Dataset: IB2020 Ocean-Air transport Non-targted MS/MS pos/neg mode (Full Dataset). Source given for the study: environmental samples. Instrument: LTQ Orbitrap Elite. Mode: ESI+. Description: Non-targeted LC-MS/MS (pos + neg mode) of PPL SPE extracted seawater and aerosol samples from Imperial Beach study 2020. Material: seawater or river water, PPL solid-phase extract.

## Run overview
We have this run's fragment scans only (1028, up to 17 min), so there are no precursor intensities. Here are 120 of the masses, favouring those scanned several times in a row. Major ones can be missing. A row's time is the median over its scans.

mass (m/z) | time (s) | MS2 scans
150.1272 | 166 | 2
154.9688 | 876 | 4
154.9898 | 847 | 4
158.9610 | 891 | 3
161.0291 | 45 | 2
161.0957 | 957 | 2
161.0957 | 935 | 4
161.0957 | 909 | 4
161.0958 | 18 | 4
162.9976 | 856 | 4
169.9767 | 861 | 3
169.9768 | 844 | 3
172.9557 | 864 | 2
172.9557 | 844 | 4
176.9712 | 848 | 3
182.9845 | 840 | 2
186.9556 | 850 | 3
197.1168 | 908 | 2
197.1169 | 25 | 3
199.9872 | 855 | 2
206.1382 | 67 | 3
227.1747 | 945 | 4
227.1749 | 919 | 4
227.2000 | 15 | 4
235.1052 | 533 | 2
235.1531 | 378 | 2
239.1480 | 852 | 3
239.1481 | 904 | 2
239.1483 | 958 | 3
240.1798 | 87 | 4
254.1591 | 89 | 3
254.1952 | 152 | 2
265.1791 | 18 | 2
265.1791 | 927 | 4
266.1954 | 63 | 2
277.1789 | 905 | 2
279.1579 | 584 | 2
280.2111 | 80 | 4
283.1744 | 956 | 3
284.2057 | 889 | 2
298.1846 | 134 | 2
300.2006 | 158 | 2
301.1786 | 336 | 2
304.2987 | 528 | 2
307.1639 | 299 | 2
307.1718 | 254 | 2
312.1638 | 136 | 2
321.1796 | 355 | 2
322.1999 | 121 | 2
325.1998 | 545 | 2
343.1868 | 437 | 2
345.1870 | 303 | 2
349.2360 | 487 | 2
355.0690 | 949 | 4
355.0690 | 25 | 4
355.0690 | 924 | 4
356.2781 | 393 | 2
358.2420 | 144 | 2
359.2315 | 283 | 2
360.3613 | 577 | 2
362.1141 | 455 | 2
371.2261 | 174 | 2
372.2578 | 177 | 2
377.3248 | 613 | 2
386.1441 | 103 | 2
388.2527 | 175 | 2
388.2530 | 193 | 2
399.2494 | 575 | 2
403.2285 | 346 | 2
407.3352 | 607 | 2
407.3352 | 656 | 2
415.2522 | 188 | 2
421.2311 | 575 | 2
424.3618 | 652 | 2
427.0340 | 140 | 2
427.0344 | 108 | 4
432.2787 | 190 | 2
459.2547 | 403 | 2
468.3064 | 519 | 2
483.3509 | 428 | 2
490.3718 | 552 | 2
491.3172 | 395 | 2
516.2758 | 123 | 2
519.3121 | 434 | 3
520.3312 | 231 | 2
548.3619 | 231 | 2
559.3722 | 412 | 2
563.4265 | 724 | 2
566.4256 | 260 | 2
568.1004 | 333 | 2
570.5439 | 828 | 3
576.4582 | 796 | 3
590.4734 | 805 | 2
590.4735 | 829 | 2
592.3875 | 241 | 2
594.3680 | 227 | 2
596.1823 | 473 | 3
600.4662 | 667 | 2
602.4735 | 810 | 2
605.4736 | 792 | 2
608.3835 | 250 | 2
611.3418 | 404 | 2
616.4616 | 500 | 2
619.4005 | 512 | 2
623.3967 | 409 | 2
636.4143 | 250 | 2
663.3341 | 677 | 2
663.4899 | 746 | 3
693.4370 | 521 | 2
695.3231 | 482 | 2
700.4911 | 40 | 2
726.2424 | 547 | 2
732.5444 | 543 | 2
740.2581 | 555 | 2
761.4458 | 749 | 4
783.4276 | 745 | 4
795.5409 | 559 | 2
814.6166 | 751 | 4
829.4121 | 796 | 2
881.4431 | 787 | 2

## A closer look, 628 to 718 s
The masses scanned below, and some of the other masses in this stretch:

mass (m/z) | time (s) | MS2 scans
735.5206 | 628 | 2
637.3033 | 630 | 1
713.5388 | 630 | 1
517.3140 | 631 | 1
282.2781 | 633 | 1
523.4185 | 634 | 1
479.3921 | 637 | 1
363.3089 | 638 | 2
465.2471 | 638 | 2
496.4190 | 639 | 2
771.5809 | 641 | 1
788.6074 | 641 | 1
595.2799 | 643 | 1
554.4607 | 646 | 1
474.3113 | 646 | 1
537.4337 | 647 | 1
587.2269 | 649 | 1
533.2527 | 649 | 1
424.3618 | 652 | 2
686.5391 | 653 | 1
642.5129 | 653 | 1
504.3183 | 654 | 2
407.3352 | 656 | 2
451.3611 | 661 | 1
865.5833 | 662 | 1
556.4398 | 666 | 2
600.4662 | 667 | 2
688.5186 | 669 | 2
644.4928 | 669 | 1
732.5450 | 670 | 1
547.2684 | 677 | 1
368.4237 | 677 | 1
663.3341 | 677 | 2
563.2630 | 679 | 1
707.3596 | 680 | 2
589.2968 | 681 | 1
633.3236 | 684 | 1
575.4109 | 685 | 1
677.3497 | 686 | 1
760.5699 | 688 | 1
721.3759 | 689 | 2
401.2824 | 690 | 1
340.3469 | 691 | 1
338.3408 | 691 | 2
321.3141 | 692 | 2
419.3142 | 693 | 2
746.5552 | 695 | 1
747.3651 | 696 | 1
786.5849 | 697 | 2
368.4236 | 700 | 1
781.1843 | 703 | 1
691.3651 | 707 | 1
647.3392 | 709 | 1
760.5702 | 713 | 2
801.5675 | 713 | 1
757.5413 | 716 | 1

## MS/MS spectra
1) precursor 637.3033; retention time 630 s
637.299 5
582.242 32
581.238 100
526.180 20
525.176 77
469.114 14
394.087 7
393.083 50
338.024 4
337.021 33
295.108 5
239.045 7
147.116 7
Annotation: Ion formula probably C33H51O8P2+. Confidence 0.58.
Annotated peaks: 637.299: C33H51O8P2+ precursor; 581.238: C29H43O8P2+; 525.176: C25H35O8P2+; 469.114: C21H27O8P2+; 393.083: C15H23O8P2+; 337.021: C11H15O8P2+; 295.108: C15H20O4P+; 239.045: C11H12O4P+; 147.116: C11H15+
Ranked candidates for C33H50O8P2 [M+H]+: CC(C)(C)c1ccc(OP2(=O)OCC3(CO2)COP(=O)(Oc2ccc(C(C)(C)C)cc2C(C)(C)C)OC3)c(C(C)(C)C)c1 47%; not listed 53%

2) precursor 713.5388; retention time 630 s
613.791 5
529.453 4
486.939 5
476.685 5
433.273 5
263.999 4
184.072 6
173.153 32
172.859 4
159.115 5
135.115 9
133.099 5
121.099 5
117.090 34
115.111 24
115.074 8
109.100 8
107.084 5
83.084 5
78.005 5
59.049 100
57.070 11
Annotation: Ion formula probably C37H77O12+. Confidence 0.60. Class: Organooxygen compounds.
Annotated peaks: 173.153: C10H21O2+; 159.115: C12H15+; 133.099: C10H13+; 117.090: C6H13O2+; 115.111: C7H15O+; 115.074: C6H11O2+; 109.100: C8H13+; 107.084: C8H11+; 83.084: C6H11+; 59.049: C3H7O+; 57.070: C4H9+
Ranked candidates for C37H76O12 [M+H]+: CCCCOC(C)COC(C)COC(C)COC(C)COC(C)COC(C)COC(C)COC(C)COC(C)COC(C)COC(C)CO 21%; CCCCOCC(C)OCC(C)OCC(C)OCC(C)OCC(C)OCC(C)OCC(C)OCC(C)OCC(C)OCC(C)OCC(C)O 19%; not listed 60%

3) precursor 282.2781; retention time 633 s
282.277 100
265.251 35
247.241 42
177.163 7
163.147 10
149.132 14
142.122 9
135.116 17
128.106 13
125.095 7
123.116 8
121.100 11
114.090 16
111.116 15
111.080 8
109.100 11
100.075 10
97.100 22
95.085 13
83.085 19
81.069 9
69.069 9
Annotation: A weak lead: FA 18:1 amide, C18H35NO, [M+H]+. Confidence 0.55.
Annotated peaks: 282.277: C18H36NO+ precursor; 265.251: C18H33O+; 247.241: C18H31+; 149.132: C11H17+; 142.122: C8H16NO+; 135.116: C10H15+; 128.106: C7H14NO+; 125.095: C8H13O+; 123.116: C9H15+; 121.100: C9H13+; 114.090: C6H12NO+; 111.116: C8H15+; 111.080: C7H11O+; 109.100: C8H13+; 100.075: C5H10NO+; 97.100: C7H13+; 95.085: C7H11+; 83.085: C6H11+; 81.069: C6H9+; 69.069: C5H9+

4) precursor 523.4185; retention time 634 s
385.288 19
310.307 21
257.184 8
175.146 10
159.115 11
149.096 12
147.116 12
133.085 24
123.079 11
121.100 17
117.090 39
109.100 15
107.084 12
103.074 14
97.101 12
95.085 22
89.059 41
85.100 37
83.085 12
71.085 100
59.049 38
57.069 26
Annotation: Ion formula probably C28H59O8+. Confidence 0.73.
Annotated peaks: 175.146: C13H19+; 159.115: C12H15+; 149.096: C10H13O+; 147.116: C11H15+; 123.079: C8H11O+; 121.100: C9H13+; 117.090: C6H13O2+; 109.100: C8H13+; 107.084: C8H11+; 103.074: C5H11O2+; 97.101: C7H13+; 95.085: C7H11+; 85.100: C6H13+; 83.085: C6H11+; 71.085: C5H11+; 59.049: C3H7O+; 57.069: C4H9+

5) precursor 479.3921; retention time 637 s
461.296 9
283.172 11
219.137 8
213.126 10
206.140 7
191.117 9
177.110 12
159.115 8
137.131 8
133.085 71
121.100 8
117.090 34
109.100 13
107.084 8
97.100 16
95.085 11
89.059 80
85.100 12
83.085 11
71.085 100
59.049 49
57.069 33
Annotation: C26H55O7+; most likely C26H54O7 as [M+H]+. No structure assigned. Confidence 0.87.
Annotated peaks: 283.172: C12H27O7+; 219.137: C14H19O2+; 159.115: C12H15+; 137.131: C10H17+; 121.100: C9H13+; 117.090: C6H13O2+; 109.100: C8H13+; 107.084: C8H11+; 97.100: C7H13+; 95.085: C7H11+; 85.100: C6H13+; 83.085: C6H11+; 71.085: C5H11+; 59.049: C3H7O+; 57.069: C4H9+

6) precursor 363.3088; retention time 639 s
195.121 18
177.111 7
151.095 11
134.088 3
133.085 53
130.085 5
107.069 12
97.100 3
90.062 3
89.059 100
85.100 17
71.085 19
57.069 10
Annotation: [M+H]+ of C20H42O5; a weak lead is 3,6,9,12-Tetraoxatetracosan-1-ol, CCCCCCCCCCCCOCCOCCOCCOCCO or something close to it. Confidence 0.66. Class: Organooxygen compounds.
Annotated peaks: 195.121: C8H19O5+; 151.095: C6H15O4+; 107.069: C4H11O3+; 85.100: C6H13+; 71.085: C5H11+; 57.069: C4H9+

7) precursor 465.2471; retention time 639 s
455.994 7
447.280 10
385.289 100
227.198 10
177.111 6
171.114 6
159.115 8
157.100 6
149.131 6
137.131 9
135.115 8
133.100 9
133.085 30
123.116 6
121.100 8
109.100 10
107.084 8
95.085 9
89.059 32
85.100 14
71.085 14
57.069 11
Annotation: Ion formula probably C25H37O8+. This scan alone may not settle the call. Confidence 0.80.
Annotated peaks: 227.198: C14H27O2+; 177.111: C8H17O4+; 159.115: C12H15+; 157.100: C12H13+; 149.131: C11H17+; 137.131: C10H17+; 135.115: C10H15+; 133.100: C10H13+; 133.085: C6H13O3+; 123.116: C9H15+; 121.100: C9H13+; 109.100: C8H13+; 107.084: C8H11+; 95.085: C7H11+; 89.059: C4H9O2+; 85.100: C6H13+; 71.085: C5H11+; 57.069: C4H9+

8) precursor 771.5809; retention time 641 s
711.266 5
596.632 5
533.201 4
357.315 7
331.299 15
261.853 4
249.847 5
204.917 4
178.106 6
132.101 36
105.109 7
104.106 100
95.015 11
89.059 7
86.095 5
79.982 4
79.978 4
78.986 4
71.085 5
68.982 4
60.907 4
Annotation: Ion formula probably C40H83O13+. This ion alone may not settle the call. Much of the strong signal is not assigned to this ion.

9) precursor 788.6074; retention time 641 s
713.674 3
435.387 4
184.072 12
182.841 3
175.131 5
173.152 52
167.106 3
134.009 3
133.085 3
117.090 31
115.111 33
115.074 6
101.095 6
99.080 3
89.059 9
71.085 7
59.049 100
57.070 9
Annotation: C40H86NO13+; most likely C40H82O13 as [M+NH4]+. No structure assigned. Confidence 0.86. Class: Organooxygen compounds.
Annotated peaks: 175.131: C9H19O3+; 173.152: C10H21O2+; 117.090: C6H13O2+; 115.111: C7H15O+; 115.074: C6H11O2+; 101.095: C6H13O+; 89.059: C4H9O2+; 71.085: C5H11+; 59.049: C3H7O+; 57.070: C4H9+
Ranked candidates for C40H82O13 [M+NH4]+: CCCCOCC(C)OCC(C)OCC(C)OCC(C)OCC(C)OCC(C)OCC(C)OCC(C)OCC(C)OCC(C)OCC(C)OCC(C)O 40%; CCCCOC(C)COC(C)COC(C)COC(C)COC(C)COC(C)COC(C)COC(C)COC(C)COC(C)COC(C)COC(C)CO 26%; not listed 34%

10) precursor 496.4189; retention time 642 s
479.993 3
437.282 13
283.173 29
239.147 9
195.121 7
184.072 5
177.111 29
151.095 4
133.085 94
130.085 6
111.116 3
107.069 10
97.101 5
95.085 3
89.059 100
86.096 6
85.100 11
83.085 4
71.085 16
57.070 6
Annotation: Appears at about the same time as scan 5, and the two masses fit one molecule, C26H54O7, as [M+H]+ there and [M+NH4]+ here. That would make the ion C26H58NO7+.
Annotated peaks: 283.173: C12H27O7+; 239.147: C10H23O6+; 195.121: C8H19O5+; 107.069: C4H11O3+; 97.101: C7H13+; 85.100: C6H13+; 71.085: C5H11+; 57.070: C4H9+

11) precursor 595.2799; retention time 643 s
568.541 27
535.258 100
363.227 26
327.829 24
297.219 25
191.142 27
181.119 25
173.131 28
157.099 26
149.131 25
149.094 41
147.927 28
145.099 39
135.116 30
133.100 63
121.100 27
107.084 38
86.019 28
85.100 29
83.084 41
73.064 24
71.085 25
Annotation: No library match. No formula scored well. Precursor loses C2H4O2 to 535.258. Low-mass fragments fit 149.131 C11H17+, 149.094 C10H13O+, 135.116 C10H15+, 133.100 C10H13+, 121.100 C9H13+, 107.084 C8H11+, 85.100 C6H13+, 83.084 C6H11+, 73.064 C4H9O+, 71.085 C5H11+.

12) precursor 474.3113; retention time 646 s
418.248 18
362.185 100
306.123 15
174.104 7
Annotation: Ion formula probably C28H45NO3P+. Confidence 0.72.
Annotated peaks: 418.248: C24H37NO3P+; 362.185: C20H29NO3P+; 306.123: C16H21NO3P+
Ranked candidates for C28H44NO3P [M+H]+: CC(C)(C)c1ccc(OP(N)(=O)Oc2ccc(C(C)(C)C)cc2C(C)(C)C)c(C(C)(C)C)c1 (in silico) 18%; not listed 82%

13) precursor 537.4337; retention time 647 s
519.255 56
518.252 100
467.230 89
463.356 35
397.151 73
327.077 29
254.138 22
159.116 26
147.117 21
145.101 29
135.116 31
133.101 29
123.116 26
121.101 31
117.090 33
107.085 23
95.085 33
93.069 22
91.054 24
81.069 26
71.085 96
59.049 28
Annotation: C29H61O8+; most likely C29H60O8 as [M+H]+. No structure assigned. Confidence 0.78. Class: Organooxygen compounds. This scan alone may not settle the call.
Annotated peaks: 159.116: C12H15+; 145.101: C11H13+; 135.116: C10H15+; 133.101: C10H13+; 123.116: C9H15+; 121.101: C9H13+; 117.090: C6H13O2+; 107.085: C8H11+; 95.085: C7H11+; 93.069: C7H9+; 91.054: C7H7+; 81.069: C6H9+; 71.085: C5H11+; 59.049: C3H7O+
Ranked candidates for C29H60O8 [M+H]+: CCCCCCCCOCC(C)OCC(C)OCC(C)OCC(C)OCC(C)OCC(C)OCC(C)O (in silico) 10%; not listed 90%

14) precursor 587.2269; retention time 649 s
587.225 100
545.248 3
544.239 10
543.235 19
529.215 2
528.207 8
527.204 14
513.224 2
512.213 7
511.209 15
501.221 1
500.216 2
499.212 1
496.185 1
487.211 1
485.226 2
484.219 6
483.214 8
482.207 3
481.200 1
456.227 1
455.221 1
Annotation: Ion formula probably C35H31N4O5+. This scan alone may not settle the call. Confidence 0.73.
Annotated peaks: 587.225: C35H31N4O5+ precursor; 543.235: C34H31N4O3+; 527.204: C33H27N4O3+; 513.224: C33H29N4O2+; 511.209: C33H27N4O2+; 500.216: C32H28N4O2+•; 482.207: C34H28NO2+; 481.200: C32H25N4O+
Ranked candidates for C35H30N4O5 [M+H]+: C=CC1=C(C)c2cc3[nH]c(c(C=CC(=O)O)c3C)c3c4nc(cc5[nH]c(cc1n2)c(C)c5C=C)C(C)=C4C(=O)C3C(=O)OC 27%; not listed 73%

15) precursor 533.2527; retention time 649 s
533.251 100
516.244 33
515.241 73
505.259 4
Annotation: Ion formula probably C33H33N4O3+. Confidence 0.60.
Annotated peaks: 533.251: C33H33N4O3+ precursor; 515.241: C33H31N4O2+

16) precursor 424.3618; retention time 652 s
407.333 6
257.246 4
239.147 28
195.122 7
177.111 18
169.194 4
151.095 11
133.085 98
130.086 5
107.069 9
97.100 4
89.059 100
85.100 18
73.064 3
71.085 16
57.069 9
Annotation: [M+NH4]+ of C22H46O6; probably Laureth-5, CCCCCCCCCCCCOCCOCCOCCOCCOCCO or a near isomer. Confidence 0.81. Class: Organooxygen compounds.
Annotated peaks: 407.333: C22H47O6+; 239.147: C10H23O6+; 195.122: C8H19O5+; 169.194: C12H25+; 151.095: C6H15O4+; 107.069: C4H11O3+; 85.100: C6H13+; 71.085: C5H11+; 57.069: C4H9+

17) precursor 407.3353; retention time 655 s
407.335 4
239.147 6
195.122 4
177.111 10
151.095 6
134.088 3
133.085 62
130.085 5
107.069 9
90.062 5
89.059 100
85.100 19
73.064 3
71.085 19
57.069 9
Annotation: Elutes with scan 16, and together they fit one molecule, C22H46O6, as [M+NH4]+ there and [M+H]+ here. Laureth-5, C22H46O6, [M+H]+, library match (level 2). SMILES CCCCCCCCCCCCOCCOCCOCCOCCOCCO The spectrum does not place double bonds or branches.
Annotated peaks: 407.335: C22H47O6+ precursor; 239.147: C10H23O6+; 195.122: C8H19O5+; 151.095: C6H15O4+; 85.100: C6H13+; 73.064: C4H9O+; 71.085: C5H11+; 57.069: C4H9+

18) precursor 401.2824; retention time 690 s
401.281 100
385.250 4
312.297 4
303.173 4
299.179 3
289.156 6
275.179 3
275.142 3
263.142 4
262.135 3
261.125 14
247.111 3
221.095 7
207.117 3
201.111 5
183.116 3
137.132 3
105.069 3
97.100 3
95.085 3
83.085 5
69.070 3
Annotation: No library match. No formula scored well. Low-mass fragments fit 137.132 C10H17+, 105.069 C8H9+, 97.100 C7H13+, 95.085 C7H11+, 83.085 C6H11+, 69.070 C5H9+.

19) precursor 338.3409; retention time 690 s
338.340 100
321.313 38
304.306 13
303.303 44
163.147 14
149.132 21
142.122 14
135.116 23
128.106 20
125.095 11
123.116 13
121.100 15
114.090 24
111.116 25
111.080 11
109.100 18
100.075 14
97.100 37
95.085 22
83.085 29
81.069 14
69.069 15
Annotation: FA 22:1 amide, C22H43NO, [M+H]+ (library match).
Annotated peaks: 338.340: C22H44NO+ precursor; 321.313: C22H41O+; 303.303: C22H39+; 163.147: C12H19+; 149.132: C11H17+; 142.122: C8H16NO+; 135.116: C10H15+; 128.106: C7H14NO+; 125.095: C8H13O+; 123.116: C9H15+; 121.100: C9H13+; 114.090: C6H12NO+; 111.116: C8H15+; 111.080: C7H11O+; 109.100: C8H13+; 100.075: C5H10NO+; 97.100: C7H13+; 95.085: C7H11+; 83.085: C6H11+; 81.069: C6H9+

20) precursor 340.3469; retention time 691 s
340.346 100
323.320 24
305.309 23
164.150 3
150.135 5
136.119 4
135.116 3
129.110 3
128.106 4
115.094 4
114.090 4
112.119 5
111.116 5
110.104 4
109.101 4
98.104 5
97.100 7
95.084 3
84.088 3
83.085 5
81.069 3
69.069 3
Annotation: Ion formula probably C22H44NO+. The selected precursor is its M+2 isotope peak.

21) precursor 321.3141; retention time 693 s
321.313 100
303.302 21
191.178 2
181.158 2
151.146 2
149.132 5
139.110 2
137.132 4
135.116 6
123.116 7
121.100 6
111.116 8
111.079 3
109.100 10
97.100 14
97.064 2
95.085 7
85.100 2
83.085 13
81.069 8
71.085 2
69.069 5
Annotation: Elutes with scan 19, and together they fit one molecule, C22H43NO, as [M+H]+ there and [M+H-NH3]+ here. So this ion is probably C22H41O+.
Annotated peaks: 321.313: C22H41O+ precursor; 303.302: C22H39+; 191.178: C14H23+; 181.158: C12H21O+; 151.146: C11H19+; 149.132: C11H17+; 139.110: C9H15O+; 137.132: C10H17+; 135.116: C10H15+; 123.116: C9H15+; 121.100: C9H13+; 111.116: C8H15+; 111.079: C7H11O+; 109.100: C8H13+; 97.100: C7H13+; 97.064: C6H9O+; 95.085: C7H11+; 85.100: C6H13+; 83.085: C6H11+; 81.069: C6H9+; 71.085: C5H11+; 69.069: C5H9+

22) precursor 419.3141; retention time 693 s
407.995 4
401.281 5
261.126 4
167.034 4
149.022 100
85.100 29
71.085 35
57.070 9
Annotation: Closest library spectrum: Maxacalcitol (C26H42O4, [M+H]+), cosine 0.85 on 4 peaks; too weak to name it. Formula candidates: C26H43O4+, score 0.91. The first would be C26H42O4 as [M+H]+. Under C26H43O4+: assigned product ions: 167.034 C8H7O4+, 149.022 C8H5O3+, 85.100 C6H13+, 71.085 C5H11+, 57.070 C4H9+.

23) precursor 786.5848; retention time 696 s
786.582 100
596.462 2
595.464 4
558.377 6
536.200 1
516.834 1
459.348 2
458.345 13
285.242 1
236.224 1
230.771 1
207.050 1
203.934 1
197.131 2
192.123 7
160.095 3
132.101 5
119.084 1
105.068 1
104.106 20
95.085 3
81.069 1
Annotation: Ion formula probably C47H80NO8+.
Annotated peaks: 786.582: C47H80NO8+ precursor; 596.462: C38H62NO4+; 458.345: C25H48NO6+; 197.131: C15H17+; 160.095: C7H14NO3+; 132.101: C6H14NO2+; 105.068: C8H9+; 104.106: C5H14NO+; 95.085: C7H11+; 81.069: C6H9+

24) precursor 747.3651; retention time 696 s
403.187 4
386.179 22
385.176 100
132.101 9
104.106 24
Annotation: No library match. Formula candidates: C36H56N2NaO13+, score 0.16. Low-mass fragments fit 132.101 C6H14NO2+, 104.106 C5H14NO+. Possible markers: 104.106 (choline).

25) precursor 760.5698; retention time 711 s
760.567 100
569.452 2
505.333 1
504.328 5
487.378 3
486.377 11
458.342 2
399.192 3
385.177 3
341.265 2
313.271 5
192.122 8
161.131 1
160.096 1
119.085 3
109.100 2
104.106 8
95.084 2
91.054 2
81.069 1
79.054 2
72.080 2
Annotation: Composition C45H78NO8+; not identified further. Confidence 0.95. Class: Glycerolipids.
Annotated peaks: 760.567: C45H78NO8+ precursor; 569.452: C37H61O4+; 504.328: C29H46NO6+; 486.377: C27H52NO6+; 399.192: C27H27O3+; 385.177: C26H25O3+; 341.265: C20H37O4+; 313.271: C19H37O3+; 192.122: C8H18NO4+; 161.131: C12H17+; 160.096: C7H14NO3+; 119.085: C9H11+; 109.100: C8H13+; 104.106: C5H14NO+; 95.084: C7H11+; 91.054: C7H7+; 81.069: C6H9+; 79.054: C6H7+; 72.080: C4H10N+

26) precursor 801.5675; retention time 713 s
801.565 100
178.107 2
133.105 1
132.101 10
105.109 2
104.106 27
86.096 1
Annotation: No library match. No formula scored well. Low-mass fragments fit 132.101 C6H14NO2+, 104.106 C5H14NO+. Possible markers: 104.106 (choline).

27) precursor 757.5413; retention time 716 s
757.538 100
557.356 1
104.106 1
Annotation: Reads as siloxane background ion. This scan alone may not settle the call. Confidence 0.93.

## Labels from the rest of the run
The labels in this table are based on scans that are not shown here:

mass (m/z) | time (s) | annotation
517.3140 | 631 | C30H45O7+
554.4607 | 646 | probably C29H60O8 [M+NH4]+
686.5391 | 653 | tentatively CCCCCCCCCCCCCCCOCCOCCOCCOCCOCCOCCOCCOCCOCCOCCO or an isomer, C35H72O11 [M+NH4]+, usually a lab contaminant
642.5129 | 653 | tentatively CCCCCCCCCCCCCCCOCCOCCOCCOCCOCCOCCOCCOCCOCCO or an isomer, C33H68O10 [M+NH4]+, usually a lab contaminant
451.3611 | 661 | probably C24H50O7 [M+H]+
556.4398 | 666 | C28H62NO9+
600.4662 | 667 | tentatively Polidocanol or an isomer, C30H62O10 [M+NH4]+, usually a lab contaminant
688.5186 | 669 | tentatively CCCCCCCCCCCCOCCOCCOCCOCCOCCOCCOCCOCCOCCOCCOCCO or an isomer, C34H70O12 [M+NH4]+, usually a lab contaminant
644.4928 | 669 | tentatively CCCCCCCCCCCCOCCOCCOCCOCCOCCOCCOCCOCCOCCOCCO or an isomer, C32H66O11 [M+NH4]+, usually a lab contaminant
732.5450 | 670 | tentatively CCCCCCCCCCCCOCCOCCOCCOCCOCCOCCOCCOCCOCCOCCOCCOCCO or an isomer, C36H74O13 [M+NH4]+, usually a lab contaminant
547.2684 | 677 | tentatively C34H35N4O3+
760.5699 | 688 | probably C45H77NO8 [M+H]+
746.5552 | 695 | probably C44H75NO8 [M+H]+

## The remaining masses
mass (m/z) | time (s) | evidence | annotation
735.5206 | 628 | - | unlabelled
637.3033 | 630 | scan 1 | tentatively C33H51O8P2+
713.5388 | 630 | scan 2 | tentatively C37H77O12+
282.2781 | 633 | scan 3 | tentatively FA 18:1 amide, C18H35NO [M+H]+, usually a lab contaminant
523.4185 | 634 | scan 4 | tentatively C28H59O8+
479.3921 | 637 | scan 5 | probably C26H54O7 [M+H]+
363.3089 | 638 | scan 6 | tentatively 3,6,9,12-Tetraoxatetracosan-1-ol or an isomer, C20H42O5 [M+H]+, usually a lab contaminant
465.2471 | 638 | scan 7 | tentatively C25H37O8+
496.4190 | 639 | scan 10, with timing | probably [M+NH4]+ of the molecule that gives 479.3921 (C26H54O7)
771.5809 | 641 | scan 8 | tentatively C40H83O13+ (the spectrum may be mixed)
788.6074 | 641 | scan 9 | probably C40H82O13 [M+NH4]+
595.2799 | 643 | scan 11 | unlabelled
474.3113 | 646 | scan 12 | tentatively C28H45NO3P+
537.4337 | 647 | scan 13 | probably C29H60O8 [M+H]+
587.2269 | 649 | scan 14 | tentatively C35H31N4O5+
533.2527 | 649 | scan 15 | tentatively C33H33N4O3+
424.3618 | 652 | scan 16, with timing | probably [M+NH4]+ of the molecule that gives 407.3352 (putatively Laureth-5 or an isomer), usually a lab contaminant
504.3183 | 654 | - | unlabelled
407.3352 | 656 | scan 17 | putatively Laureth-5 or an isomer, C22H46O6 [M+H]+, usually a lab contaminant
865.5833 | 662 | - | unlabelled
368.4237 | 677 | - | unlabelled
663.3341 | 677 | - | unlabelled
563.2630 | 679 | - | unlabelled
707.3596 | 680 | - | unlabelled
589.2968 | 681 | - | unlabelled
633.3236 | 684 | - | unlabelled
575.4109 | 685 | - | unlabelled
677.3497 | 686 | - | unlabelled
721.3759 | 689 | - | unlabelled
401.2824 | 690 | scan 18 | unlabelled
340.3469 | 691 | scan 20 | perhaps an isotope peak of C22H44NO+
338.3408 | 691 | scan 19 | putatively FA 22:1 amide, C22H43NO [M+H]+, usually a lab contaminant
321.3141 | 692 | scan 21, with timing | probably [M+H-NH3]+ of the molecule that gives 338.3408 (putatively FA 22:1 amide), usually a lab contaminant
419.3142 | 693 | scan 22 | unlabelled
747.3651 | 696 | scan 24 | unlabelled
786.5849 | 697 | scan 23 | tentatively C47H80NO8+
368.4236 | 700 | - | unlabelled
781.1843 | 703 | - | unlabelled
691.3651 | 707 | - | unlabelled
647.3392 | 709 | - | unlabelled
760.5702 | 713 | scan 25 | C45H78NO8+
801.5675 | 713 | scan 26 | unlabelled
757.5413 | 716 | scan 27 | probably a siloxane background ion

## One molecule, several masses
- At 637 s, 2 masses probably come from one molecule, C26H54O7: 479.3921 [M+H]+ and 496.4190 [M+NH4]+.
- At 656 s, 2 masses probably come from one molecule, putatively Laureth-5 or an isomer (C22H46O6), usually a lab contaminant: 407.3352 [M+H]+ and 424.3618 [M+NH4]+.
- At 691 s, 2 masses probably come from one molecule, putatively FA 22:1 amide (C22H43NO), usually a lab contaminant: 338.3408 [M+H]+ and 321.3141 [M+H-NH3]+.